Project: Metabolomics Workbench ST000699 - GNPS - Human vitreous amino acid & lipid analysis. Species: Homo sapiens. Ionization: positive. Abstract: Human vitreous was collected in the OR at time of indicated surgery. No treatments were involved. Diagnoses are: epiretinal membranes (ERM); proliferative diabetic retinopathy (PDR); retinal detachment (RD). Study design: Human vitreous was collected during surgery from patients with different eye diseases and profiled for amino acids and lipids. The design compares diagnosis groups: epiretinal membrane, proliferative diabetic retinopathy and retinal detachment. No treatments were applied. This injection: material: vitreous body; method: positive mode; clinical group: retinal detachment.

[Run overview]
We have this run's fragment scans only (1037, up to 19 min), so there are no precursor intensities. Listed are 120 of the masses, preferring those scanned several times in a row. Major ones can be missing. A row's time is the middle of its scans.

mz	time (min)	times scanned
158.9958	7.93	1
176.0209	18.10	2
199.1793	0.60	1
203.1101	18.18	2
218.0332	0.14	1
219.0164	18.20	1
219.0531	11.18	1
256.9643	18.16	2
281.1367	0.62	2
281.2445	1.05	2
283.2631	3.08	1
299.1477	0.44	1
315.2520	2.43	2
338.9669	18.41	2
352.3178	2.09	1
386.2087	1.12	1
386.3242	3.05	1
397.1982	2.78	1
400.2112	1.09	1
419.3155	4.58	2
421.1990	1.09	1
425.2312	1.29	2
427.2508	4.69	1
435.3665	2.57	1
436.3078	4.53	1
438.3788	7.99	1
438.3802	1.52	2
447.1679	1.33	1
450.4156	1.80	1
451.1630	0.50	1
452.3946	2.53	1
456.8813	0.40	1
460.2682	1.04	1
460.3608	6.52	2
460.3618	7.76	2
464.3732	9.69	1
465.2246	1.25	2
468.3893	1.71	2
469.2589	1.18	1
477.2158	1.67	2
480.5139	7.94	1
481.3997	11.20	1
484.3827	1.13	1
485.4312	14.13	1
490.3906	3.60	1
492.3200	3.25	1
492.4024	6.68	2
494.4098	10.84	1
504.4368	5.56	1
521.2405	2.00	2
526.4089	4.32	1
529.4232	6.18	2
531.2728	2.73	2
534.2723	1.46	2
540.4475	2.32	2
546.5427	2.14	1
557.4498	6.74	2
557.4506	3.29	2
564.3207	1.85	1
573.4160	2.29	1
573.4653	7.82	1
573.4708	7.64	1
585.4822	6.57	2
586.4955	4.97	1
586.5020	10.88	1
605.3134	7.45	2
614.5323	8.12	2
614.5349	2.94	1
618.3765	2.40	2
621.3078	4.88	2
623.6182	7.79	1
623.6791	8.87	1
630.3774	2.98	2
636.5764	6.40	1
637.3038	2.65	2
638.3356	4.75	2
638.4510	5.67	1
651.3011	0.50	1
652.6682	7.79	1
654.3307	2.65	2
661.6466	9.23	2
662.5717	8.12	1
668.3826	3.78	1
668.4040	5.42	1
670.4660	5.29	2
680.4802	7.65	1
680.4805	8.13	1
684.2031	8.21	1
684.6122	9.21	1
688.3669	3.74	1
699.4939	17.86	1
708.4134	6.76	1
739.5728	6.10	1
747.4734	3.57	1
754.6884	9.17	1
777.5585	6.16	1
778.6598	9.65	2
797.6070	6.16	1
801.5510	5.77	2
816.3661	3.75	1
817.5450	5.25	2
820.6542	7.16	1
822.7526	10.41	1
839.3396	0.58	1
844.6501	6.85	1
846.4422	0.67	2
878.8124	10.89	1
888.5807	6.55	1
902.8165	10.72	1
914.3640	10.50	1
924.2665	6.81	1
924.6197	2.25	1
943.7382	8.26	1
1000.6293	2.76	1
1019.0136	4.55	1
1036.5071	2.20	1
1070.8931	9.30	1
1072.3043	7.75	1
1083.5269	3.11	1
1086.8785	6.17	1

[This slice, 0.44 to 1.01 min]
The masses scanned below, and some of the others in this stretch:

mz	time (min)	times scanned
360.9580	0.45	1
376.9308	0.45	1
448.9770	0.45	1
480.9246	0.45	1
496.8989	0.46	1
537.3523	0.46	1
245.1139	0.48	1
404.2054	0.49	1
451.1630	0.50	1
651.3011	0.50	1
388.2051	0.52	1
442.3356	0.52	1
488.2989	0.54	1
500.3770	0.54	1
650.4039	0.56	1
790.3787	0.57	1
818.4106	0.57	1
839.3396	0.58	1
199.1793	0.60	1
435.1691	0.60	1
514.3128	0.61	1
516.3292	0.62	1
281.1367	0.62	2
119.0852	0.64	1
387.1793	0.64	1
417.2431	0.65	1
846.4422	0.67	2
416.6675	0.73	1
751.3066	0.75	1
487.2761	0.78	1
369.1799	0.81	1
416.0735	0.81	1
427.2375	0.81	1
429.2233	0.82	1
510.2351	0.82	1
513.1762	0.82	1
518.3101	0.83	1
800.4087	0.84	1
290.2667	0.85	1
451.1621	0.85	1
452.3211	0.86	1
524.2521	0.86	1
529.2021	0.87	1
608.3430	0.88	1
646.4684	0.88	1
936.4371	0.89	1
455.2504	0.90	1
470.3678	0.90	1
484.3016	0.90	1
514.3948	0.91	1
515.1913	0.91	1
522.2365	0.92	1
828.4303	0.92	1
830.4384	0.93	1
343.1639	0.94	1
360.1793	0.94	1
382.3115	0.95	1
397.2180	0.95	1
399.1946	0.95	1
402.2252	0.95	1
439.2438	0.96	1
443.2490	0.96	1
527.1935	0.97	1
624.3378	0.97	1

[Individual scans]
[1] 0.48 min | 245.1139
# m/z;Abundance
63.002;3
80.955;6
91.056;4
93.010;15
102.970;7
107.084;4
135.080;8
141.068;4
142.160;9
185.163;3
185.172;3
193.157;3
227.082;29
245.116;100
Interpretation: Unknown.

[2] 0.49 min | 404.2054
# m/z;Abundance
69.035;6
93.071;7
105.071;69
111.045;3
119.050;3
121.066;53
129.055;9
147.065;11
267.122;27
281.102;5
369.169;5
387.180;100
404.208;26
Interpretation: Likely formula C22H26O6 ([M+NH4]+, ion C22H30NO6+). Confidence 0.99.
Peak assignments: m/z 404.208 precursor; m/z 387.180 C22H27O6+; m/z 369.169 C22H25O5+; m/z 281.102 C14H17O6+; m/z 267.122 C14H19O5+; m/z 147.065 C6H11O4+; m/z 129.055 C6H9O3+; m/z 121.066 C8H9O+; m/z 105.071 C8H9+; m/z 93.071 C7H9+
Structure candidates for C22H26O6 [M+NH4]+, most likely first: Cc1ccc(C2OC3COC(c4ccc(C)cc4)OC3C(C(O)CO)O2)cc1: 47%; Cc1cccc(C2OC3COC(c4cccc(C)c4)OC3C(C(O)CO)O2)c1: 6%; Cc1ccccc1C1OC2COC(c3ccccc3C)OC2C(C(O)CO)O1: 5%; Cc1ccc(C2OCC(C3OC(c4ccc(C)cc4)OC3C(O)CO)O2)cc1: 4%; something else: 38%

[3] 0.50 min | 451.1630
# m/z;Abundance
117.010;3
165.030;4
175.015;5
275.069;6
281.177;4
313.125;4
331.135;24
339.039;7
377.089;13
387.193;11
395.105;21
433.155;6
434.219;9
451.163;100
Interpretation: Neutral losses: H2O to 433.155.

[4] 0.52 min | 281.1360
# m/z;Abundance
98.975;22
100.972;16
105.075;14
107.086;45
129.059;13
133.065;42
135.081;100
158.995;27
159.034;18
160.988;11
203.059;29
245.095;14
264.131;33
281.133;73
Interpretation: Composition C15H21O5+; not identified further. A better scan would help confirm this.

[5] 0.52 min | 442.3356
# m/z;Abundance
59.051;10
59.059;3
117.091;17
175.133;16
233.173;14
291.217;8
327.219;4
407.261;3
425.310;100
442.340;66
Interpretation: Likely PPG (7), CC(O)COC(C)COC(C)COC(C)COC(C)COC(C)COC(C)CO or a close isomer (C21H44O8, [M+NH4]+). Confidence 0.78. Class: Organooxygen compounds.
Peak assignments: m/z 442.340 precursor; m/z 425.310 C21H45O8+; m/z 233.173 C12H25O4+; m/z 175.133 C9H19O3+; m/z 117.091 C6H13O2+
Structure candidates for C21H44O8 [M+NH4]+, most likely first: PPG (7), CC(O)COC(C)COC(C)COC(C)COC(C)COC(C)COC(C)CO: 41%; CC(O)COCC(C)OCC(C)OCC(C)OCC(C)OCC(C)OCC(C)O: 7%; OCCCOCCCOCCCOCCCOCCCOCCCOCCCO: 6%; something else: 46%

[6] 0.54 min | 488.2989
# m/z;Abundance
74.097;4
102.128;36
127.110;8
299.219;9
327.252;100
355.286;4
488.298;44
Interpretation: Fragments with one fitting formula: 102.128 C6H16N+. Ranked ion formulas (unconfirmed): C28H42NO6+, score 0.45.

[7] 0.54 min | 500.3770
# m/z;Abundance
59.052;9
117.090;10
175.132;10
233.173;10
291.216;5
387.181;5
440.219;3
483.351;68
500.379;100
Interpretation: [M+NH4]+ of C24H50O9; a weak lead is PPG (8), CC(O)COC(C)COC(C)COC(C)COC(C)COC(C)COC(C)COC(C)CO or something close to it. Confidence 0.67. Class: Organooxygen compounds.
Peak assignments: m/z 500.379 precursor; m/z 483.351 C24H51O9+; m/z 233.173 C12H25O4+; m/z 175.132 C9H19O3+; m/z 117.090 C6H13O2+
Structure candidates for C24H50O9 [M+NH4]+, most likely first: PPG (8), CC(O)COC(C)COC(C)COC(C)COC(C)COC(C)COC(C)COC(C)CO: 19%; CC(O)COC(C)COC(C)COC(C)COCC(C)OCC(C)OCC(C)OCC(C)O: 7%; OCCCOCCCOCCCOCCCOCCCOCCCOCCCOCCCO: 6%; something else: 68%

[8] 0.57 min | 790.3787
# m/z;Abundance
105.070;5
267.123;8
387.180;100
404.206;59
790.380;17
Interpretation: Tentative composition C44H56NO12+. Another ion of the same compound would help confirm this. Confidence 0.79.
Peak assignments: m/z 790.380 precursor; m/z 404.206 C22H30NO6+; m/z 387.180 C22H27O6+; m/z 267.123 C14H19O5+; m/z 105.070 C8H9+

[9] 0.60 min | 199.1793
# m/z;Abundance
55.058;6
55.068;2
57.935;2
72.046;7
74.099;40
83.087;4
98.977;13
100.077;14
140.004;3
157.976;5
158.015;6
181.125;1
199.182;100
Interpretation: Composition C11H23N2O+; not identified further. A better scan would help confirm this.

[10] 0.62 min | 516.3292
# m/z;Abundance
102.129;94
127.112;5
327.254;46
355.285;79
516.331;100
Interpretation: Fragments with one fitting formula: 102.129 C6H16N+. Ranked ion formulas (unconfirmed): C30H46NO6+, score 0.34.

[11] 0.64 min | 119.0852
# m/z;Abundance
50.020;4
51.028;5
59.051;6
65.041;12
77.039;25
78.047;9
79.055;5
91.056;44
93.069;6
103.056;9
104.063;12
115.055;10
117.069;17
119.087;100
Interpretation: Composition C9H11+; not identified further. A better scan would help confirm this.

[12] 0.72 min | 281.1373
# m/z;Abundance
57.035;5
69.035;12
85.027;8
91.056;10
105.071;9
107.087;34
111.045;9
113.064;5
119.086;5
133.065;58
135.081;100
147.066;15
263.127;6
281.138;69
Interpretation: Composition C15H21O5+; not identified further. Confidence 0.99.
Peak assignments: m/z 281.138 precursor; m/z 263.127 C15H19O4+; m/z 147.066 C6H11O4+; m/z 135.081 C9H11O+; m/z 133.065 C9H9O+; m/z 119.086 C9H11+; m/z 111.045 C6H7O2+; m/z 105.071 C8H9+; m/z 91.056 C7H7+; m/z 85.027 C4H5O2+

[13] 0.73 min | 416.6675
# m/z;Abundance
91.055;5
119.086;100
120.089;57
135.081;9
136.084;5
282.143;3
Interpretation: Fragments with one fitting formula: 119.086 C9H11+, 91.055 C7H7+.

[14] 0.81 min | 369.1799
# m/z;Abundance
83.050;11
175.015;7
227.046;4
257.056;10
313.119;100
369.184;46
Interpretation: Tentative composition C21H25N2O4+. Confidence 0.73.
Peak assignments: m/z 369.184 precursor; m/z 313.119 C17H17N2O4+; m/z 257.056 C13H9N2O4+; m/z 227.046 C12H7N2O3+; m/z 83.050 C5H7O+

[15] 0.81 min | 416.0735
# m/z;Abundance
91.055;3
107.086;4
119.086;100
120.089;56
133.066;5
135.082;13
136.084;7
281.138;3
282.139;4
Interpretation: Fragments with one fitting formula: 119.086 C9H11+. Ranked ion formulas (unconfirmed): C16H19FN3O5S2+, score 0.16; C19H18N3O4S2+, score 0.09.

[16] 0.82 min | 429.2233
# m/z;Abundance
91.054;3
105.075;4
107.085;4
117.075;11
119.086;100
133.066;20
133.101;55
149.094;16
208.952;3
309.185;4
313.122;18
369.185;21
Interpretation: Fragments with one fitting formula: 133.101 C10H13+, 119.086 C9H11+.

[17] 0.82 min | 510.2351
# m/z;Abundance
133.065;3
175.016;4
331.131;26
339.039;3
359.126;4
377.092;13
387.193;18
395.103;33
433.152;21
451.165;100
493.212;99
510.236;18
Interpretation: Likely formula C22H38O8P2 ([M+NH4]+, ion C22H42NO8P2+). A better scan would help confirm this. Confidence 0.78.
Peak assignments: m/z 510.236 precursor; m/z 493.212 C22H39O8P2+; m/z 451.165 C19H33O8P2+; m/z 433.152 C19H31O7P2+; m/z 395.103 C15H25O8P2+

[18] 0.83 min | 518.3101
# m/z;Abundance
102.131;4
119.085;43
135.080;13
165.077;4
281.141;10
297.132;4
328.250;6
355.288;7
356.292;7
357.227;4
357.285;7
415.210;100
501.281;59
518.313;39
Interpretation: Neutral losses: NH3 to 501.281. Ranked ion formulas (unconfirmed): C29H44NO7+, score 0.71. The first would be C29H40O7 as [M+NH4]+. Under C29H44NO7+: fragments: 501.281 C29H41O7+, 415.210 C24H31O6+, 357.227 C19H33O6+, 328.250 C18H34NO4+, 135.080 C9H11O+, 119.085 C9H11+.

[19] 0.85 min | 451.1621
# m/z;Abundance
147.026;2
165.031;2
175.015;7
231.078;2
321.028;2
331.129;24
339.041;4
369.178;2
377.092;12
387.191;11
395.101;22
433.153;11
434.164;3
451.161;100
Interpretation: Neutral losses: H2O to 433.153, C4H8 to 395.101. Ranked ion formulas (unconfirmed): C21H28N2O7P+, score 0.49.

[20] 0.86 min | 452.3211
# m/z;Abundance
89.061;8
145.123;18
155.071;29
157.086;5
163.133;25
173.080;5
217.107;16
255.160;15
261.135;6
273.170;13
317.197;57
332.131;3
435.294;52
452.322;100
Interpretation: Composition C22H46NO8+; not identified further. Confidence 0.98.
Peak assignments: m/z 452.322 precursor; m/z 435.294 C22H43O8+; m/z 217.107 C10H17O5+; m/z 173.080 C8H13O4+; m/z 163.133 C8H19O3+; m/z 157.086 C8H13O3+; m/z 155.071 C8H11O3+; m/z 145.123 C8H17O2+

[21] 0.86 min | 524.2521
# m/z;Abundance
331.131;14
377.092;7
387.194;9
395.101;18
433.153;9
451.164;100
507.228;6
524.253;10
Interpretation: No confident match or formula.

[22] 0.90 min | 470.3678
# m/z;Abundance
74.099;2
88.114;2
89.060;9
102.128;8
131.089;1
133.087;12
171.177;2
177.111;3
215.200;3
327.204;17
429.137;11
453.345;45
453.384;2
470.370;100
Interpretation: Likely formula C23H48O8 ([M+NH4]+, ion C23H52NO8+). Confidence 0.72.
Peak assignments: m/z 470.370 precursor; m/z 453.345 C23H49O8+; m/z 327.204 C14H31O8+; m/z 215.200 C13H27O2+; m/z 177.111 C8H17O4+; m/z 133.087 C6H13O3+; m/z 89.060 C4H9O2+
Structure candidates for C23H48O8 [M+NH4]+, most likely first: CCCCCCCCCOCCOCCOCCOCCOCCOCCOCCO: 38%; something else: 62%

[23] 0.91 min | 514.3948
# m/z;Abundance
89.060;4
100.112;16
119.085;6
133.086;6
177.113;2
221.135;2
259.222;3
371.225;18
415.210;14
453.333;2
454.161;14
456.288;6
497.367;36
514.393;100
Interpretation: Tentative composition C25H56NO9+. Confidence 0.81.
Peak assignments: m/z 514.393 precursor; m/z 497.367 C25H53O9+; m/z 371.225 C16H35O9+; m/z 177.113 C8H17O4+; m/z 133.086 C6H13O3+; m/z 119.085 C9H11+; m/z 89.060 C4H9O2+

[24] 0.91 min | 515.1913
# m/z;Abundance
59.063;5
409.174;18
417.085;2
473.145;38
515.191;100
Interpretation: Tentative composition C22H38NaO8P2+. Another ion of the same compound would help confirm this. Confidence 0.58.
Peak assignments: m/z 515.191 precursor; m/z 473.145 C19H32NaO8P2+; m/z 417.085 C15H24NaO8P2+

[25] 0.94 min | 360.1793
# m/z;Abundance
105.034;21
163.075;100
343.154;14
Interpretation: [M+NH4]+ of C20H22O5; a weak lead is Di(propylene glycol) dibenzoate, CC(COCC(C)OC(=O)c1ccccc1)OC(=O)c1ccccc1 or something close to it. Confidence 0.58.
Peak assignments: m/z 343.154 C20H23O5+; m/z 163.075 C10H11O2+; m/z 105.034 C7H5O+
Structure candidates for C20H22O5 [M+NH4]+, most likely first: Di(propylene glycol) dibenzoate, CC(COCC(C)OC(=O)c1ccccc1)OC(=O)c1ccccc1: 40%; 3-(3-benzoyloxypropoxy)propyl benzoate, O=C(OCCCOCCCOC(=O)c1ccccc1)c1ccccc1: 8%; 2-(2-benzoyloxypropoxy)propyl benzoate, CC(COC(=O)c1ccccc1)OCC(C)OC(=O)c1ccccc1: 4%; 2-(1-benzoyloxypropan-2-yloxy)propyl benzoate, CC(COC(=O)c1ccccc1)OC(C)COC(=O)c1ccccc1: 3%; something else: 45%

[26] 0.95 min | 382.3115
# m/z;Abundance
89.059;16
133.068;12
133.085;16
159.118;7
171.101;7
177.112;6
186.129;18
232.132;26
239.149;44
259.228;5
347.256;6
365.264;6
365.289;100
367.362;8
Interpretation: Likely formula C19H40O6 ([M+NH4]+, ion C19H44NO6+). Confidence 0.93. Class: Organooxygen compounds.
Peak assignments: m/z 365.289 C19H41O6+; m/z 239.149 C10H23O6+; m/z 177.112 C8H17O4+; m/z 171.101 C9H15O3+; m/z 159.118 C12H15+; m/z 133.085 C6H13O3+; m/z 89.059 C4H9O2+
Structure candidates for C19H40O6 [M+NH4]+, most likely first: CC(C)CCCCCCOCCOCCOCCOCCOCCO: 10%; 3,6,9,12,15-Pentaoxatetracosan-1-ol, CCCCCCCCCOCCOCCOCCOCCOCCO: 6%; CCC(C)CCCCCOCCOCCOCCOCCOCCO: 6%; something else: 78%

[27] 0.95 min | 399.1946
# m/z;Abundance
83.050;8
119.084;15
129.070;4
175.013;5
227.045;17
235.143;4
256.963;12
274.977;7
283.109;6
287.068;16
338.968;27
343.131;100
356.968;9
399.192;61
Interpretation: Neutral losses: C4H8 to 343.131. Fragments with one fitting formula: 83.050 C5H7O+.

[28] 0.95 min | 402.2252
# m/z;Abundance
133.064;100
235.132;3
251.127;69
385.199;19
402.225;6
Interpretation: Tentative composition C23H32NO5+. Confidence 0.67.
Peak assignments: m/z 402.225 precursor; m/z 385.199 C23H29O5+; m/z 251.127 C14H19O4+; m/z 133.064 C9H9O+

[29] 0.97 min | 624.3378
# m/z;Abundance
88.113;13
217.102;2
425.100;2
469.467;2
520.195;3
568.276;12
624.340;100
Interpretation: Neutral losses: C4H8 to 568.276. Fragments with one fitting formula: 88.113 C5H14N+.

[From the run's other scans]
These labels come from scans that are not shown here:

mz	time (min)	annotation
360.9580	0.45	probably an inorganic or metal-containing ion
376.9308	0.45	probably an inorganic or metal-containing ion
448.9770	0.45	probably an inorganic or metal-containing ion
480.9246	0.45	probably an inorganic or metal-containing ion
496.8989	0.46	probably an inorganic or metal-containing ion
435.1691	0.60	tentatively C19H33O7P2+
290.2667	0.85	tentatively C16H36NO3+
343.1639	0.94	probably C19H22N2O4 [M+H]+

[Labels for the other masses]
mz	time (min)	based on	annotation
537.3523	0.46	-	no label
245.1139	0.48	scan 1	no label
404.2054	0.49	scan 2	probably C22H26O6 [M+NH4]+
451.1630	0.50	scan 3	no label
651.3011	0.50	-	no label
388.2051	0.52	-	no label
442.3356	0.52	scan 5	likely PPG (7) or an isomer, C21H44O8 [M+NH4]+, usually a lab contaminant
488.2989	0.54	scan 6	no label
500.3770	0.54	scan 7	tentatively PPG (8) or an isomer, C24H50O9 [M+NH4]+, usually a lab contaminant
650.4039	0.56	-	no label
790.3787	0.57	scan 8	tentatively C44H56NO12+
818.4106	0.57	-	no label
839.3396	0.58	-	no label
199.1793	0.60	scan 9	probably C11H23N2O+
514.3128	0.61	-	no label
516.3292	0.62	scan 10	no label
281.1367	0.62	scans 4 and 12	probably C15H21O5+
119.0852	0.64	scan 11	probably C9H11+
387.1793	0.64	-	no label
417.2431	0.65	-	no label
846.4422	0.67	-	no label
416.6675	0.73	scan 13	no label
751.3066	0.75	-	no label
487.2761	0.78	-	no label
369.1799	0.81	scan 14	tentatively C21H25N2O4+
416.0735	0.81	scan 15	no label
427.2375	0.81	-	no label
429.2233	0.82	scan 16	no label
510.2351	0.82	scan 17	probably C22H38O8P2 [M+NH4]+
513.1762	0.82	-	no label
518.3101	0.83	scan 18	no label
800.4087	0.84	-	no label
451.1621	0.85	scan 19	no label
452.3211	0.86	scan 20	C22H46NO8+
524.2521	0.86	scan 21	no label
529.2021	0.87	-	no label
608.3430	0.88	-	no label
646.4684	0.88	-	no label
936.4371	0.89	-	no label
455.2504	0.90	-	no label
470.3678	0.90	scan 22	probably C23H48O8 [M+NH4]+
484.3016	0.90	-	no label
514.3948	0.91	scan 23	tentatively C25H56NO9+
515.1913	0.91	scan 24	tentatively C22H38NaO8P2+
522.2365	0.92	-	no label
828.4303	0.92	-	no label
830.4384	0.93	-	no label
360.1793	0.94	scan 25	tentatively Di(propylene glycol) dibenzoate or an isomer, C20H22O5 [M+NH4]+, usually a lab contaminant
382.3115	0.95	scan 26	probably C19H40O6 [M+NH4]+
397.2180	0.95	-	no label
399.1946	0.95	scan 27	no label
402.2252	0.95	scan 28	tentatively C23H32NO5+
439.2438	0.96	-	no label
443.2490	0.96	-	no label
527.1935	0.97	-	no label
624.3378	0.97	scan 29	no label